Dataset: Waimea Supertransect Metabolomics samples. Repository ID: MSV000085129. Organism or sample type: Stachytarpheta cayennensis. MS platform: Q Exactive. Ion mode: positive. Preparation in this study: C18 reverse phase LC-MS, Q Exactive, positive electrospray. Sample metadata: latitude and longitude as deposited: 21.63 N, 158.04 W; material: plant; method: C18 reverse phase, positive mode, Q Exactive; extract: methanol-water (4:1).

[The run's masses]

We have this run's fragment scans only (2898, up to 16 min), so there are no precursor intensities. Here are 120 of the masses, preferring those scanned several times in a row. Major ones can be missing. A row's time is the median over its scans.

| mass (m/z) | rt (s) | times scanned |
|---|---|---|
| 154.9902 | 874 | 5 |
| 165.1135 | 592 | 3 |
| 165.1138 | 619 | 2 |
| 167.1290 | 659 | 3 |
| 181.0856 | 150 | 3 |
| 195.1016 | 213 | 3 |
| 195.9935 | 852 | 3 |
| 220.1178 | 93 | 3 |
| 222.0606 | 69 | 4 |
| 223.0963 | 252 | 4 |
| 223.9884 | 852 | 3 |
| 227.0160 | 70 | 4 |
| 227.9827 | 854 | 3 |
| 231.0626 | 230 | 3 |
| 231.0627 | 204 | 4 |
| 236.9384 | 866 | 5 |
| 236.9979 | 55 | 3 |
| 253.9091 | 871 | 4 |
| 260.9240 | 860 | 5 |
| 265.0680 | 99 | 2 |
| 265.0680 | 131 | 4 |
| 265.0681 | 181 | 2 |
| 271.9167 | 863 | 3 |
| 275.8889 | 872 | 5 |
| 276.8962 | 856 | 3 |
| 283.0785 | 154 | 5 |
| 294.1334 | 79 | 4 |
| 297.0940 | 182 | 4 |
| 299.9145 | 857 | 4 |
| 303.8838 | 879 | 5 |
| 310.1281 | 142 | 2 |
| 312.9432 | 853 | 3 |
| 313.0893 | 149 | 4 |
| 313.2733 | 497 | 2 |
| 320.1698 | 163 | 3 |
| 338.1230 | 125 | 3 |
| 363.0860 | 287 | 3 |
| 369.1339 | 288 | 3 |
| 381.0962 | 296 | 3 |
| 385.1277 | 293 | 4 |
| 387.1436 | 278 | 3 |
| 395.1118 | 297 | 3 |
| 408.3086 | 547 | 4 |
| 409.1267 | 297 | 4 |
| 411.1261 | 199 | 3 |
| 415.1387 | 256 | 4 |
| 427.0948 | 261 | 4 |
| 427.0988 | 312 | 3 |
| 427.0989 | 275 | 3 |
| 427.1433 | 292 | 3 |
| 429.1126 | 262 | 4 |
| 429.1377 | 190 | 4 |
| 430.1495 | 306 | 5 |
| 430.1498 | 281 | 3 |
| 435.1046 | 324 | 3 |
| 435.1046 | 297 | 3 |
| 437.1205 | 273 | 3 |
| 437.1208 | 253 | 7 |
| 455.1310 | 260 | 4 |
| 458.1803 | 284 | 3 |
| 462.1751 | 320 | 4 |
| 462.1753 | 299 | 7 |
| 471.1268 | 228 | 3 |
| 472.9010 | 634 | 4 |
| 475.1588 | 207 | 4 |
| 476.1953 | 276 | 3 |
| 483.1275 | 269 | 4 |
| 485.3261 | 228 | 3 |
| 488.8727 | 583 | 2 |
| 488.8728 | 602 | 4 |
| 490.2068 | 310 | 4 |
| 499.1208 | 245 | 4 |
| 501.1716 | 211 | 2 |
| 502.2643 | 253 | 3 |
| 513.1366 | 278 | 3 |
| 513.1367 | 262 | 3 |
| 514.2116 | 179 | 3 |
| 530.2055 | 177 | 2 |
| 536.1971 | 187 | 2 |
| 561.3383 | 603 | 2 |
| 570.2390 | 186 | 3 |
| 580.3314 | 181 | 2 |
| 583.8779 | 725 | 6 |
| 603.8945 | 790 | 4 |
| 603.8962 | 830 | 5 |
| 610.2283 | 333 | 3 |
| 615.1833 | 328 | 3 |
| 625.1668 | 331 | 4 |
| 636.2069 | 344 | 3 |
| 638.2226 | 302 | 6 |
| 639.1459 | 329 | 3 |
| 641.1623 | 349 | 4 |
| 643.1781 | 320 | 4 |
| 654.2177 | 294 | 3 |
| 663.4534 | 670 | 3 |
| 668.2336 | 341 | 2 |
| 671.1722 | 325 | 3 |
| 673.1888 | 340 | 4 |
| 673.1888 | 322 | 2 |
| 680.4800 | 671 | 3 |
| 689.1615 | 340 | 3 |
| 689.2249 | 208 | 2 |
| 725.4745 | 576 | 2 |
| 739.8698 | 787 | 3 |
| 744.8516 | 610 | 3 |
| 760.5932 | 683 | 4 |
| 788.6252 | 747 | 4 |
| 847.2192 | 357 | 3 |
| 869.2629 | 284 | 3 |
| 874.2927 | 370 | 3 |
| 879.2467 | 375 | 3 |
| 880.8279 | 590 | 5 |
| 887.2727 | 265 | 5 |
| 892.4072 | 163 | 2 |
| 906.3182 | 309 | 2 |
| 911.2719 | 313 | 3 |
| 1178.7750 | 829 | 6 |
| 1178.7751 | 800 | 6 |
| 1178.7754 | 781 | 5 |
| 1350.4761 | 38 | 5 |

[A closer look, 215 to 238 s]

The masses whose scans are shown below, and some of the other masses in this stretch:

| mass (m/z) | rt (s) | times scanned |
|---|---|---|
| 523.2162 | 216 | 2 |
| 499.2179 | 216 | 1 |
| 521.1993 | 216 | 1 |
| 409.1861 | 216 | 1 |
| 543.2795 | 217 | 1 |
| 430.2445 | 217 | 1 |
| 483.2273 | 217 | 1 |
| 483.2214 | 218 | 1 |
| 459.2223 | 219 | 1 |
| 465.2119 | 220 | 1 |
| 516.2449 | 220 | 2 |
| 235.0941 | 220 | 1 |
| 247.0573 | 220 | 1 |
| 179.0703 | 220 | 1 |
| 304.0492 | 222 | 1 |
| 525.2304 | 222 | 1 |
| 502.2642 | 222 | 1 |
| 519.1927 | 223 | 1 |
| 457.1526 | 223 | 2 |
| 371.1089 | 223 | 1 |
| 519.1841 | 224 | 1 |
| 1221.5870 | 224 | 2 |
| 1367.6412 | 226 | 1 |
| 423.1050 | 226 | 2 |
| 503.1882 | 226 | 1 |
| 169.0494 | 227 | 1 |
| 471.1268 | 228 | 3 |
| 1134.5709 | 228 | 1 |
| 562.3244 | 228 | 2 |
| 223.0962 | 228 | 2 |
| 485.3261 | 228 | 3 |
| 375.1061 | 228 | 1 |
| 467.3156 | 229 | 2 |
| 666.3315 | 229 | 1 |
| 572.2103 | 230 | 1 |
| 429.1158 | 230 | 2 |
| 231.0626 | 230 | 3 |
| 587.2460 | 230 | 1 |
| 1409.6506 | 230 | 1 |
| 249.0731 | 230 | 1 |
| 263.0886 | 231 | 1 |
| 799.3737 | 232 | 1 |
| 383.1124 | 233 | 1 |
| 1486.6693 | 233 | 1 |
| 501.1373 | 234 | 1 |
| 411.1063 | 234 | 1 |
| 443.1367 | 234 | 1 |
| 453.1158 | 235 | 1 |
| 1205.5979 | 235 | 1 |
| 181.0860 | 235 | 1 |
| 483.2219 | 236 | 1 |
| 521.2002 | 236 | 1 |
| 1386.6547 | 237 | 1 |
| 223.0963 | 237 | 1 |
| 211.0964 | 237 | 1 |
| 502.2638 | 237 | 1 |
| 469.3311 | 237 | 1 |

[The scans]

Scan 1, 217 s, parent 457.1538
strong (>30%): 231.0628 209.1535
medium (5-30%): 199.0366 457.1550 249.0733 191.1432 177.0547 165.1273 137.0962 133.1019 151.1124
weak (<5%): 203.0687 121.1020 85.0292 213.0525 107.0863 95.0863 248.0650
Fragments with one fitting formula: 165.1273 C11H17O+, 151.1124 C10H15O+, 137.0962 C9H13O+, 133.1019 C10H13+. Formula: undetermined. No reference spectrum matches.

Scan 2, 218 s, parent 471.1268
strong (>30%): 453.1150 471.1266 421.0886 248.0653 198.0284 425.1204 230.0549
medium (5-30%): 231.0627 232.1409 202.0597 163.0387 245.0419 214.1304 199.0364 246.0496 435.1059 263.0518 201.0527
Likely formula C22H24O10 ([M+Na]+, ion C22H24NaO10+). (p = 0.91).
Peak formulas, by exact mass:
- m/z 163.0387 C9H7O3+
- m/z 198.0284 C10H7NaO3+•
- m/z 199.0364 C10H8NaO3+
- m/z 201.0527 C10H10NaO3+
- m/z 202.0597 C10H11NaO3+•
- m/z 230.0549 C11H11NaO4+•
- m/z 231.0627 C11H12NaO4+
- m/z 245.0419 C11H10NaO5+
- m/z 246.0496 C11H11NaO5+•
- m/z 248.0653 C11H13NaO5+•
- m/z 471.1266 precursor

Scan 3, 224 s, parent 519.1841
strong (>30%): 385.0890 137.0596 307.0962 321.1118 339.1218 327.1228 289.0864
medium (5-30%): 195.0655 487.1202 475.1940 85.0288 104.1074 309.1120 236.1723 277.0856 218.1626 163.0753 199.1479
Best ion formula, uncertain: C26H31O11+. A better scan would help confirm this.

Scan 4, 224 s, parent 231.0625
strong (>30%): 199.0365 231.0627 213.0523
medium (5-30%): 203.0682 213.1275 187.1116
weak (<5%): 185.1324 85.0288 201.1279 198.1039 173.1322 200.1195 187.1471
Best ion formula, uncertain: C11H12NaO4+. (p = 0.67).
Peak formulas, by exact mass:
- m/z 85.0288 C4H5O2+
- m/z 199.0365 C10H8NaO3+
- m/z 203.0682 C10H12NaO3+
- m/z 213.0523 C11H10NaO3+
- m/z 231.0627 precursor

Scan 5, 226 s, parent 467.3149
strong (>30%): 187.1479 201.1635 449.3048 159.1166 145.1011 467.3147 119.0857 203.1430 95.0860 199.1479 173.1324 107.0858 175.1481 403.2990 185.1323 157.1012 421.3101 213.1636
The ion is C30H43O4+. (p = 0.99).
Peak formulas, by exact mass:
- m/z 95.0860 C7H11+
- m/z 107.0858 C8H11+
- m/z 119.0857 C9H11+
- m/z 145.1011 C11H13+
- m/z 157.1012 C12H13+
- m/z 159.1166 C12H15+
- m/z 173.1324 C13H17+
- m/z 175.1481 C13H19+
- m/z 185.1323 C14H17+
- m/z 187.1479 C14H19+
- m/z 199.1479 C15H19+
- m/z 201.1635 C15H21+
- m/z 203.1430 C14H19O+
- m/z 213.1636 C16H21+
- m/z 421.3101 C29H41O2+
- m/z 449.3048 C30H41O3+
- m/z 467.3147 precursor

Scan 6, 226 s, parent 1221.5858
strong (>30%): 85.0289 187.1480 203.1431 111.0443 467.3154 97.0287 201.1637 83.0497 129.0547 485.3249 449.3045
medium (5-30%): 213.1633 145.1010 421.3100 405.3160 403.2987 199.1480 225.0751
The ion is C58H93O27+. (p = 0.99). Class: Prenol lipids.
Peak formulas, by exact mass:
- m/z 83.0497 C5H7O+
- m/z 85.0289 C4H5O2+
- m/z 97.0287 C5H5O2+
- m/z 111.0443 C6H7O2+
- m/z 129.0547 C6H9O3+
- m/z 145.1010 C11H13+
- m/z 187.1480 C14H19+
- m/z 199.1480 C15H19+
- m/z 201.1637 C15H21+
- m/z 203.1431 C14H19O+
- m/z 405.3160 C29H41O+
- m/z 421.3100 C29H41O2+
- m/z 467.3154 C30H43O4+

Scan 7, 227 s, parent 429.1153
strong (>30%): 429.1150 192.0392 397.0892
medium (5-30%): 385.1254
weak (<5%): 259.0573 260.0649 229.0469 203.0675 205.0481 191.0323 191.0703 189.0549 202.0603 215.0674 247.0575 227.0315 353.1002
Likely formula C20H22O9 ([M+Na]+, ion C20H22NaO9+). (p = 0.94).
Peak formulas, by exact mass:
- m/z 192.0392 C8H9NaO4+•
- m/z 203.0675 C10H12NaO3+
- m/z 205.0481 C9H10NaO4+
- m/z 229.0469 C11H10NaO4+
- m/z 259.0573 C12H12NaO5+
- m/z 397.0892 C19H18NaO8+
- m/z 429.1150 precursor

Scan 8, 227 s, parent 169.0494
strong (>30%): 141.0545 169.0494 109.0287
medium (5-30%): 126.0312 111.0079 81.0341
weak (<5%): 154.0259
Likely formula C8H8O4 ([M+H]+, ion C8H9O4+). (p = 0.84).
Peak formulas, by exact mass:
- m/z 81.0341 C5H5O+
- m/z 109.0287 C6H5O2+
- m/z 111.0079 C5H3O3+
- m/z 126.0312 C6H6O3+•
- m/z 141.0545 C7H9O3+
- m/z 169.0494 precursor

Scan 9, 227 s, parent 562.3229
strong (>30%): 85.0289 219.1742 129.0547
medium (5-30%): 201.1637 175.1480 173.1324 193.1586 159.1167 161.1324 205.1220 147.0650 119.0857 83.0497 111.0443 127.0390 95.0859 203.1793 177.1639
Likely formula C27H44O11 ([M+NH4]+, ion C27H48NO11+). (p = 0.98).
Peak formulas, by exact mass:
- m/z 83.0497 C5H7O+
- m/z 85.0289 C4H5O2+
- m/z 95.0859 C7H11+
- m/z 111.0443 C6H7O2+
- m/z 119.0857 C9H11+
- m/z 127.0390 C6H7O3+
- m/z 129.0547 C6H9O3+
- m/z 147.0650 C6H11O4+
- m/z 159.1167 C12H15+
- m/z 161.1324 C12H17+
- m/z 173.1324 C13H17+
- m/z 175.1480 C13H19+
- m/z 177.1639 C13H21+
- m/z 193.1586 C13H21O+
- m/z 201.1637 C15H21+
- m/z 203.1793 C15H23+
- m/z 205.1220 C13H17O2+
- m/z 219.1742 C15H23O+

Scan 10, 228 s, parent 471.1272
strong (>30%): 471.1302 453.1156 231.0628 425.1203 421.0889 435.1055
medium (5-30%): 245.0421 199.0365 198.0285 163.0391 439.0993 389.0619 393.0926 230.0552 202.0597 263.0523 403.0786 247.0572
Formula: undetermined. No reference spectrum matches.

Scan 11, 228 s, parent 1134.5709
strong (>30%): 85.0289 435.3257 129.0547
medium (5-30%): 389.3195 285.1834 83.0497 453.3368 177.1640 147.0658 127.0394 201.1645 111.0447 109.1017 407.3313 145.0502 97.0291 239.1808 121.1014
Likely formula C54H84O24 ([M+NH4]+, ion C54H88NO24+). (p = 0.86).
Peak formulas, by exact mass:
- m/z 83.0497 C5H7O+
- m/z 85.0289 C4H5O2+
- m/z 97.0291 C5H5O2+
- m/z 109.1017 C8H13+
- m/z 111.0447 C6H7O2+
- m/z 121.1014 C9H13+
- m/z 127.0394 C6H7O3+
- m/z 129.0547 C6H9O3+
- m/z 145.0502 C6H9O4+
- m/z 147.0658 C6H11O4+
- m/z 177.1640 C13H21+
- m/z 201.1645 C15H21+
- m/z 239.1808 C18H23+
- m/z 407.3313 C29H43O+
- m/z 435.3257 C30H43O2+
- m/z 453.3368 C30H45O3+

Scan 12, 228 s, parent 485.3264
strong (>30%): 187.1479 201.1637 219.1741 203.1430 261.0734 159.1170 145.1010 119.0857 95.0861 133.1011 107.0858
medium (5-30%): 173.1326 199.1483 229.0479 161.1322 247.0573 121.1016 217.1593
Likely formula C30H44O5 ([M+H]+, ion C30H45O5+). (p = 0.87). Class: Prenol lipids.
Peak formulas, by exact mass:
- m/z 95.0861 C7H11+
- m/z 107.0858 C8H11+
- m/z 119.0857 C9H11+
- m/z 121.1016 C9H13+
- m/z 133.1011 C10H13+
- m/z 145.1010 C11H13+
- m/z 159.1170 C12H15+
- m/z 161.1322 C12H17+
- m/z 173.1326 C13H17+
- m/z 187.1479 C14H19+
- m/z 199.1483 C15H19+
- m/z 201.1637 C15H21+
- m/z 203.1430 C14H19O+
- m/z 217.1593 C15H21O+
- m/z 219.1741 C15H23O+

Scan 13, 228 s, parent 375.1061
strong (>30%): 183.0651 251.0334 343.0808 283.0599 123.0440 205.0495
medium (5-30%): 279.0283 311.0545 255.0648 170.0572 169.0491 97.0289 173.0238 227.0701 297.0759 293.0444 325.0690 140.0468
Likely formula C19H18O8 ([M+H]+, ion C19H19O8+). (p = 0.76).
Peak formulas, by exact mass:
- m/z 97.0289 C5H5O2+
- m/z 123.0440 C7H7O2+
- m/z 169.0491 C8H9O4+
- m/z 170.0572 C8H10O4+•
- m/z 183.0651 C9H11O4+
- m/z 205.0495 C11H9O4+
- m/z 227.0701 C14H11O3+
- m/z 283.0599 C16H11O5+
- m/z 293.0444 C17H9O5+
- m/z 297.0759 C17H13O5+

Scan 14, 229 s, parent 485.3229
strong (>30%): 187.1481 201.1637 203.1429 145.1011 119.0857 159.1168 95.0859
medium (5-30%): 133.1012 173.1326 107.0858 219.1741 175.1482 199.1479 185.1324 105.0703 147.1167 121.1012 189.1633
Fragments with one fitting formula: 173.1326 C13H17+, 159.1168 C12H15+, 147.1167 C11H15+, 145.1011 C11H13+, 133.1012 C10H13+, 121.1012 C9H13+, 119.0857 C9H11+, 107.0858 C8H11+, 105.0703 C8H9+, 95.0859 C7H11+. Formula: undetermined. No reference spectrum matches.

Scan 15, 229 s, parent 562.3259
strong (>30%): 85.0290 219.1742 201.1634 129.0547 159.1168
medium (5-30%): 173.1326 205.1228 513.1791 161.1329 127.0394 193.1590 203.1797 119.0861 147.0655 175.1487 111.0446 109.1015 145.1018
Fragments with one fitting formula: 173.1326 C13H17+, 161.1329 C12H17+, 159.1168 C12H15+, 147.0655 C6H11O4+, 145.1018 C11H13+, 129.0547 C6H9O3+, 127.0394 C6H7O3+, 119.0861 C9H11+, 111.0446 C6H7O2+, 109.1015 C8H13+, 85.0290 C4H5O2+. Formula: undetermined. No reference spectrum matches.

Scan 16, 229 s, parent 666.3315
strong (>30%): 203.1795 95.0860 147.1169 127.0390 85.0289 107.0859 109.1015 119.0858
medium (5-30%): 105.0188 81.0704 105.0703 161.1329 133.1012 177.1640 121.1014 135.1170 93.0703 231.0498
Likely formula C30H48O15 ([M+NH4]+, ion C30H52NO15+). (p = 0.99).
Peak formulas, by exact mass:
- m/z 81.0704 C6H9+
- m/z 85.0289 C4H5O2+
- m/z 93.0703 C7H9+
- m/z 95.0860 C7H11+
- m/z 105.0188 C3H5O4+
- m/z 105.0703 C8H9+
- m/z 107.0859 C8H11+
- m/z 109.1015 C8H13+
- m/z 119.0858 C9H11+
- m/z 121.1014 C9H13+
- m/z 127.0390 C6H7O3+
- m/z 133.1012 C10H13+
- m/z 135.1170 C10H15+
- m/z 147.1169 C11H15+
- m/z 161.1329 C12H17+
- m/z 177.1640 C13H21+
- m/z 203.1795 C15H23+
- m/z 231.0498 C9H11O7+

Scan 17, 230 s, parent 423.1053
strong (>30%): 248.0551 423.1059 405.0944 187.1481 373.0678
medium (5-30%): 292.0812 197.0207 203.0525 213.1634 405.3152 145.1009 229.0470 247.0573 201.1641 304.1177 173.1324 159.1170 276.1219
Likely formula C21H20O8 ([M+Na]+, ion C21H20NaO8+).

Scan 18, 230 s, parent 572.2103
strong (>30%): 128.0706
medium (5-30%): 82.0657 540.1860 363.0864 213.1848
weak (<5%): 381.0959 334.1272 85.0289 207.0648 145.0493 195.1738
Mass differences fit CH4O to 540.1860. Fragments with one fitting formula: 128.0706 C6H10NO2+, 82.0657 C5H8N+. Formula: undetermined. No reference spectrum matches.

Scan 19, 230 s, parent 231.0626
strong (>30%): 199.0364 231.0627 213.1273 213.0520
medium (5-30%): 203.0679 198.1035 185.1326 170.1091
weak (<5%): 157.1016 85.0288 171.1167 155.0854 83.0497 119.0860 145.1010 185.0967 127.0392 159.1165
Likely formula C11H12O4 ([M+Na]+, ion C11H12NaO4+). A better scan would help confirm this. (p = 0.79).
Peak formulas, by exact mass:
- m/z 85.0288 C4H5O2+
- m/z 199.0364 C10H8NaO3+
- m/z 203.0679 C10H12NaO3+
- m/z 213.0520 C11H10NaO3+
- m/z 231.0627 precursor

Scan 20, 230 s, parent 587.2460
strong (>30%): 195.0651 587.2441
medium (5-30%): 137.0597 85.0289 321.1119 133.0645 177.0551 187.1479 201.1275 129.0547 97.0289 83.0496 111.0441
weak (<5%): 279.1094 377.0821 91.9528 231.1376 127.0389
Fragments with one fitting formula: 129.0547 C6H9O3+, 111.0441 C6H7O2+, 97.0289 C5H5O2+, 85.0289 C4H5O2+, 83.0496 C5H7O+. Formula: undetermined. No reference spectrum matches.

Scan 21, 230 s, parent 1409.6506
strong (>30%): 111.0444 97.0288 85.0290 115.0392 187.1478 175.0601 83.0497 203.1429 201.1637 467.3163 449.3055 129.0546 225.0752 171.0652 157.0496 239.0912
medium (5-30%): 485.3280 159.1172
Fragments with one fitting formula: 159.1172 C12H15+, 157.0496 C7H9O4+, 129.0546 C6H9O3+, 115.0392 C5H7O3+, 111.0444 C6H7O2+, 97.0288 C5H5O2+, 85.0290 C4H5O2+, 83.0497 C5H7O+. Formula: undetermined. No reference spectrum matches.

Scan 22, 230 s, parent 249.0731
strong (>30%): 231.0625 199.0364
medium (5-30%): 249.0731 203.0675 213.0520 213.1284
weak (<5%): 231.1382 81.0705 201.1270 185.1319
Tentatively Genipin, COC(=O)C1=COC(O)C2C(CO)=CCC12 (C11H14O5, [M+Na]+). (p = 0.58). Class: Prenol lipids.
Peak formulas, by exact mass:
- m/z 203.0675 C10H12NaO3+
- m/z 231.0625 C11H12NaO4+
- m/z 249.0731 precursor
Possible structures for C11H14O5 [M+Na]+ (probability):
- Genipin, COC(=O)C1=COC(O)C2C(CO)=CCC12 (0.58)
- COC(=O)C1=C2CCC(C)=C2C(O)OC1O (0.07)
- not listed (0.35)

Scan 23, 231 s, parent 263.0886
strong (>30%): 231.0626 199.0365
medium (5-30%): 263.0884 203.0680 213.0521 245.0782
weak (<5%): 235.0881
Likely formula C12H16O5 ([M+Na]+, ion C12H16NaO5+). A better scan would help confirm this. (p = 0.92).
Peak formulas, by exact mass:
- m/z 203.0680 C10H12NaO3+
- m/z 231.0626 C11H12NaO4+
- m/z 245.0782 C12H14NaO4+
- m/z 263.0884 precursor

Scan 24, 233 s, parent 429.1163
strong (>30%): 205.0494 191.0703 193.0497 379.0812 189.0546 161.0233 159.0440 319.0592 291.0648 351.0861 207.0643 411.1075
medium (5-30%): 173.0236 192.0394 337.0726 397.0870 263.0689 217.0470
Best ion formula, uncertain: C20H22NaO9+. A better scan would help confirm this. (p = 0.71).
Peak formulas, by exact mass:
- m/z 159.0440 C10H7O2+
- m/z 161.0233 C9H5O3+
- m/z 189.0546 C11H9O3+
- m/z 191.0703 C11H11O3+
- m/z 192.0394 C8H9NaO4+•
- m/z 193.0497 C10H9O4+
- m/z 205.0494 C11H9O4+
- m/z 217.0470 C10H10NaO4+
- m/z 263.0689 C15H12NaO3+

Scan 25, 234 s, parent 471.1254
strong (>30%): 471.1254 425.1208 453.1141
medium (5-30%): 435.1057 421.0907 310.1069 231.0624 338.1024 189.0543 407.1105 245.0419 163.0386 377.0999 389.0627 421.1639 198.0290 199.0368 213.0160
Reads as metal adduct ion. (p = 0.53)

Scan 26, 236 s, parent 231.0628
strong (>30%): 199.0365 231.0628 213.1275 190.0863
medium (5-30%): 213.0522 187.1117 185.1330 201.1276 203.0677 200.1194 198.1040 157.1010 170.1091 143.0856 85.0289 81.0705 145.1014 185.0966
Best ion formula, uncertain: C11H12NaO4+. A better scan would help confirm this.

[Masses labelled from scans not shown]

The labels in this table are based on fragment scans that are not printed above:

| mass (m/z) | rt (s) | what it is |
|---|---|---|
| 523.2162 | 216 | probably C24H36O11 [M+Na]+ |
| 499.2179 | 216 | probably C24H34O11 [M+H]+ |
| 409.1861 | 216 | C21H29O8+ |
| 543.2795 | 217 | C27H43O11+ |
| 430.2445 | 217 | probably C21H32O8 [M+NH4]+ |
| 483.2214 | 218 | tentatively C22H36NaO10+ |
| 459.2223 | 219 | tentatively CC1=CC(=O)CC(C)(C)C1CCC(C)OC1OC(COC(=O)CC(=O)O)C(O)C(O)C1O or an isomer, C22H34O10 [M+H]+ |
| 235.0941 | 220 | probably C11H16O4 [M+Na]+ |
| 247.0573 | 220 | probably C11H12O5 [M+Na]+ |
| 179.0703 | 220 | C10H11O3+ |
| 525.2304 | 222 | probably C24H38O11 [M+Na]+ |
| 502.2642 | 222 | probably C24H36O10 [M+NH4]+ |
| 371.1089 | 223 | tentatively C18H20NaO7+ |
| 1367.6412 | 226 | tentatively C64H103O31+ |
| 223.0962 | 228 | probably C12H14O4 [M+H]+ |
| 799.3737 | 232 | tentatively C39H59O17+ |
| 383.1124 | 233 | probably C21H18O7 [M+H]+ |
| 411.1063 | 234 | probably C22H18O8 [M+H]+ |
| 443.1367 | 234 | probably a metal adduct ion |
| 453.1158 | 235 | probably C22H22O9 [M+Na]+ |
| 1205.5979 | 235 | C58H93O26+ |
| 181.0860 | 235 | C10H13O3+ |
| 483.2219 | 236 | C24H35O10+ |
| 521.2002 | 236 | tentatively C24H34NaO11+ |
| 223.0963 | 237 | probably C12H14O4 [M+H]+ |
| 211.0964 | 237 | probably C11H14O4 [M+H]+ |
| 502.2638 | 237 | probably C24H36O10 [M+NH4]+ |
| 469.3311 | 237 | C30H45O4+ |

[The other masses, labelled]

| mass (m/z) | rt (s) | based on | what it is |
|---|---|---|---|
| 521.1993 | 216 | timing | probably [M+Na]+ of the molecule that gives 499.2179 (C24H34O11) |
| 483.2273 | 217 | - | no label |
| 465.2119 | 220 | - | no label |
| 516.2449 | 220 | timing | probably [M+NH4]+ of the molecule that gives 499.2179 (C24H34O11) |
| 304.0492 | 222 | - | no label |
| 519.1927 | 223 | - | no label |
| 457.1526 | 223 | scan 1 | no label |
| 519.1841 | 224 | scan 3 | tentatively C26H31O11+ |
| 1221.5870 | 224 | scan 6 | C58H93O27+ |
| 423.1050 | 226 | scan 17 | probably C21H20O8 [M+Na]+ |
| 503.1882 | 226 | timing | probably [2M+Na]+ of the molecule that gives 263.0886 (C12H16O5) |
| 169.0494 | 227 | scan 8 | probably C8H8O4 [M+H]+ |
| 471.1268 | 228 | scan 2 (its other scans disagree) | probably C22H24O10 [M+Na]+ |
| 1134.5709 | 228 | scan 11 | probably C54H84O24 [M+NH4]+ |
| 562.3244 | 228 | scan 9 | probably C27H44O11 [M+NH4]+ |
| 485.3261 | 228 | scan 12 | probably C30H44O5 [M+H]+ |
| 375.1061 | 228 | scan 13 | probably C19H18O8 [M+H]+ |
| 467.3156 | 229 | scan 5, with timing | probably [M+H-H2O]+ of the molecule that gives 485.3261 (C30H44O5) |
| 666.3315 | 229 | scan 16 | probably C30H48O15 [M+NH4]+ |
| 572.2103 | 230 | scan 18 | no label |
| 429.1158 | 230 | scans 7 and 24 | probably C20H22O9 [M+Na]+ |
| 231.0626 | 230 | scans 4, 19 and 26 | probably C11H12O4 [M+Na]+ |
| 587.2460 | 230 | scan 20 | no label |
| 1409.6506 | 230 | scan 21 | no label |
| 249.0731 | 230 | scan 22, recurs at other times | tentatively Genipin, C11H14O5 [M+Na]+ (perhaps background, or a peak's tail) |
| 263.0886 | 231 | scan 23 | probably C12H16O5 [M+Na]+ |
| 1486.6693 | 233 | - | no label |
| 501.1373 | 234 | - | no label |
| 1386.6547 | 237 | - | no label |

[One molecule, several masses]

- At 216 s, 3 masses probably come from one molecule, C24H34O11: 499.2179 [M+H]+, 521.1993 [M+Na]+ and 516.2449 [M+NH4]+.
- At 228 s, 2 masses probably come from one molecule, C30H44O5: 485.3261 [M+H]+ and 467.3156 [M+H-H2O]+.
- At 231 s, 2 masses probably come from one molecule, C12H16O5: 263.0886 [M+Na]+ and 503.1882 [2M+Na]+.